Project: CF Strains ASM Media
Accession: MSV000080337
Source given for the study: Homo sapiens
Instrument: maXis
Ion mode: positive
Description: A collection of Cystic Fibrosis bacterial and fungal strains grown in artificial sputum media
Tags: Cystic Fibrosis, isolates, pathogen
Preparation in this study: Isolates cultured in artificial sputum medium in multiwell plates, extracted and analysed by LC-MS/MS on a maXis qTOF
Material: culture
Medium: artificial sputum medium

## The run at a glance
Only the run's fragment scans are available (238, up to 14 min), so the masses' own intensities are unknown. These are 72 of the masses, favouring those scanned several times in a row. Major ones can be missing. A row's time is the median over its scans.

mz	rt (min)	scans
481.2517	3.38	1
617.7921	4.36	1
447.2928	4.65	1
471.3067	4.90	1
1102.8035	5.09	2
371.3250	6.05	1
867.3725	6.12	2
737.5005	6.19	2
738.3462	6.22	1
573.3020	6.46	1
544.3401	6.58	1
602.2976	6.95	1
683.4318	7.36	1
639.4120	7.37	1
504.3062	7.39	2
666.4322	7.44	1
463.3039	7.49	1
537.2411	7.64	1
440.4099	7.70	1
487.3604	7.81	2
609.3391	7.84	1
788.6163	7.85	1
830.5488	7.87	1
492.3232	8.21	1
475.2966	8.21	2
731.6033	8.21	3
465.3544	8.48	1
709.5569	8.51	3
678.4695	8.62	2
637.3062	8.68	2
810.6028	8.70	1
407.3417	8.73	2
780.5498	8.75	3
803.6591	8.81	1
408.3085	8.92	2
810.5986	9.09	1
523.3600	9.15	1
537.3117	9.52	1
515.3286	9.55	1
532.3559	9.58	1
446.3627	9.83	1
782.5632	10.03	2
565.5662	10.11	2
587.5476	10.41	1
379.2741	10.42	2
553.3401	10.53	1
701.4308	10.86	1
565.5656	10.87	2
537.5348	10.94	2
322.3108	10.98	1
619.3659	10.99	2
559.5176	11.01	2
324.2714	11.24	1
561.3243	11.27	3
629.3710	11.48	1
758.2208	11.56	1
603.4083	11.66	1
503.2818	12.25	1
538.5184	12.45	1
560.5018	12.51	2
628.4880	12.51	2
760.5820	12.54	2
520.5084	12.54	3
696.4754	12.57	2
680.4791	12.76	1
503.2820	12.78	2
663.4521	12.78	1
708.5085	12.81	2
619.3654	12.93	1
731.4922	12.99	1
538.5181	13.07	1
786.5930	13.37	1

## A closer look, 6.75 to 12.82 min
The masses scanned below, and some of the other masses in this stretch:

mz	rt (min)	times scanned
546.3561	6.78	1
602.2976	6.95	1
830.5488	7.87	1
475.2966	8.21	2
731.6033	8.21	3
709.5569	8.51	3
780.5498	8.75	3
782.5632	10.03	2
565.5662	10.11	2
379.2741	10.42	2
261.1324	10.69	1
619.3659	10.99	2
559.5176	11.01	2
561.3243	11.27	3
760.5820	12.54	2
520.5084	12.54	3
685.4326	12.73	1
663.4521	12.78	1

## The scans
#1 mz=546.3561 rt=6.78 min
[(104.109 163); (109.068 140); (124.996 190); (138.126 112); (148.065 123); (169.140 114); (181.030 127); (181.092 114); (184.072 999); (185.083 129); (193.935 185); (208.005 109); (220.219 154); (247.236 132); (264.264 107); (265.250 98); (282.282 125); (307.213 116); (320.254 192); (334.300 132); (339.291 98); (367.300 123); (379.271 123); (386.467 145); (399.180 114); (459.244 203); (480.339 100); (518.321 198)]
A weak lead: LPC 20:3, C28H52NO7P, [M+H]+.

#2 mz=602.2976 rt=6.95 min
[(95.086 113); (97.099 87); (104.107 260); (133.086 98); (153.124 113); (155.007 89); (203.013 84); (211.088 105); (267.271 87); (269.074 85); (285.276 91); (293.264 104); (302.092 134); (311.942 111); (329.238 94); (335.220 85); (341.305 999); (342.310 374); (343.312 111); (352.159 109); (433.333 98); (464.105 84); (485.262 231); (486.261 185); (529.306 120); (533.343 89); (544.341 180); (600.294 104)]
Small ions: 104.107 C5H14NO+, 95.086 C7H11+. Commonly read as 104.107 (choline), though other structures fit. No confident formula. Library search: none.

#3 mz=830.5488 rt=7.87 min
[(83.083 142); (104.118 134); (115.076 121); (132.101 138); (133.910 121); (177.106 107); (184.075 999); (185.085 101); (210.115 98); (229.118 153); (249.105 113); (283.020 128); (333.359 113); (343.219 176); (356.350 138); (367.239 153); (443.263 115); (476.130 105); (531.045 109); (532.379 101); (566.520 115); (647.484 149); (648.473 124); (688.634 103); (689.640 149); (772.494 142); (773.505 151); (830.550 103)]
Best ion formula, uncertain: C42H82NNaO11P+. This ion alone may not settle the call. Confidence 0.59.
Fragment ions:
- 115.076 C6H11O2+
- 132.101 C6H14NO2+
- 356.350 C22H46NO2+
- 830.550 precursor

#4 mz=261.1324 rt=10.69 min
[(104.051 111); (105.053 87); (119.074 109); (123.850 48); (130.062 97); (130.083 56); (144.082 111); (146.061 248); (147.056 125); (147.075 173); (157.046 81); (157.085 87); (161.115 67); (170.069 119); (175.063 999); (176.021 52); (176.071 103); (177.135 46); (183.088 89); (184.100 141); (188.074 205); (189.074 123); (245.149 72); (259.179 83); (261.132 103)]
Precursor loses C3H9NO2 to 170.069. Small ions: 105.053 C4H9O3+. No confident formula. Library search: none.

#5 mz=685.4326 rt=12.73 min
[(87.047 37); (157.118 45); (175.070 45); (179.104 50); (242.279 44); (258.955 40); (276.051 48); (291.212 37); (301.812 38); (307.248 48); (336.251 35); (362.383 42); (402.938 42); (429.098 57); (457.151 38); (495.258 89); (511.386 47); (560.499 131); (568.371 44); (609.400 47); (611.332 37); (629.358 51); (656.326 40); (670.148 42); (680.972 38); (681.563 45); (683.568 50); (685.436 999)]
Best ion formula, uncertain: C42H63NaO4P+. This ion alone may not settle the call.

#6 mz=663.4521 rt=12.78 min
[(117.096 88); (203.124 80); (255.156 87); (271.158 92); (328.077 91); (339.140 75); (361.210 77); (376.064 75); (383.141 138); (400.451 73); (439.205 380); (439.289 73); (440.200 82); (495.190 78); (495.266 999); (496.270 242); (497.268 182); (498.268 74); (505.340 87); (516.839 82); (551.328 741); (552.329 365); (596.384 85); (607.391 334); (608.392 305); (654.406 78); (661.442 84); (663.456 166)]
[M+H]+ of C42H63O4P, probably Tris(2,4-di-tert-butylphenyl)phosphate, CC(C)(C)c1ccc(OP(=O)(Oc2ccc(C(C)(C)C)cc2C(C)(C)C)Oc2ccc(C(C)(C)C)cc2C(C)(C)C)c(C(C)(C)C)c1. Confidence 0.79.
Candidates for C42H63O4P [M+H]+, with the chance of each:
- Tris(2,4-di-tert-butylphenyl)phosphate, CC(C)(C)c1ccc(OP(=O)(Oc2ccc(C(C)(C)C)cc2C(C)(C)C)Oc2ccc(C(C)(C)C)cc2C(C)(C)C)c(C(C)(C)C)c1, p=79%
- other, p=21%
Fragment ions:
- 383.141 C22H24O4P+
- 439.205 C26H32O4P+
- 495.266 C30H40O4P+
- 551.328 C34H48O4P+
- 607.391 C38H56O4P+
- 663.456 precursor

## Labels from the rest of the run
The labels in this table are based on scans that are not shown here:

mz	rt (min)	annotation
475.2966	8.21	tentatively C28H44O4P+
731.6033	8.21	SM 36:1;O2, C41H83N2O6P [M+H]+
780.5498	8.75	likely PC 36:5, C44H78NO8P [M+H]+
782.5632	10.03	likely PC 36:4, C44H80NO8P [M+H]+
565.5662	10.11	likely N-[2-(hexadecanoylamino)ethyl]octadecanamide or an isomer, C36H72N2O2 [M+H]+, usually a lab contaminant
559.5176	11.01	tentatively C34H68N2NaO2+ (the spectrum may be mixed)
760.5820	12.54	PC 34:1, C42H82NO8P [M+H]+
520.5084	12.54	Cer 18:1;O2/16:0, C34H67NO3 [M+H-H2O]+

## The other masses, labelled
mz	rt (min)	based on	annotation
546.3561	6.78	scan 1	tentatively LPC 20:3, C28H52NO7P [M+H]+
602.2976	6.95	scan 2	not assigned
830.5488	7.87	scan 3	tentatively C42H82NNaO11P+
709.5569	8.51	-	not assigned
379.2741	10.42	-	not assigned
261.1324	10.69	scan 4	not assigned
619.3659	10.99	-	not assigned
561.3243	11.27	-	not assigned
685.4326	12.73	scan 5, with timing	probably [M+Na]+ of the molecule that gives 663.4521 (likely Tris(2,4-di-tert-butylphenyl)phosphate), usually a lab contaminant
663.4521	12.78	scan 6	likely Tris(2,4-di-tert-butylphenyl)phosphate, C42H63O4P [M+H]+, usually a lab contaminant

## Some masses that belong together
- At 12.78 min, 2 masses probably come from one molecule, likely Tris(2,4-di-tert-butylphenyl)phosphate (C42H63O4P), usually a lab contaminant: 663.4521 [M+H]+ and 685.4326 [M+Na]+.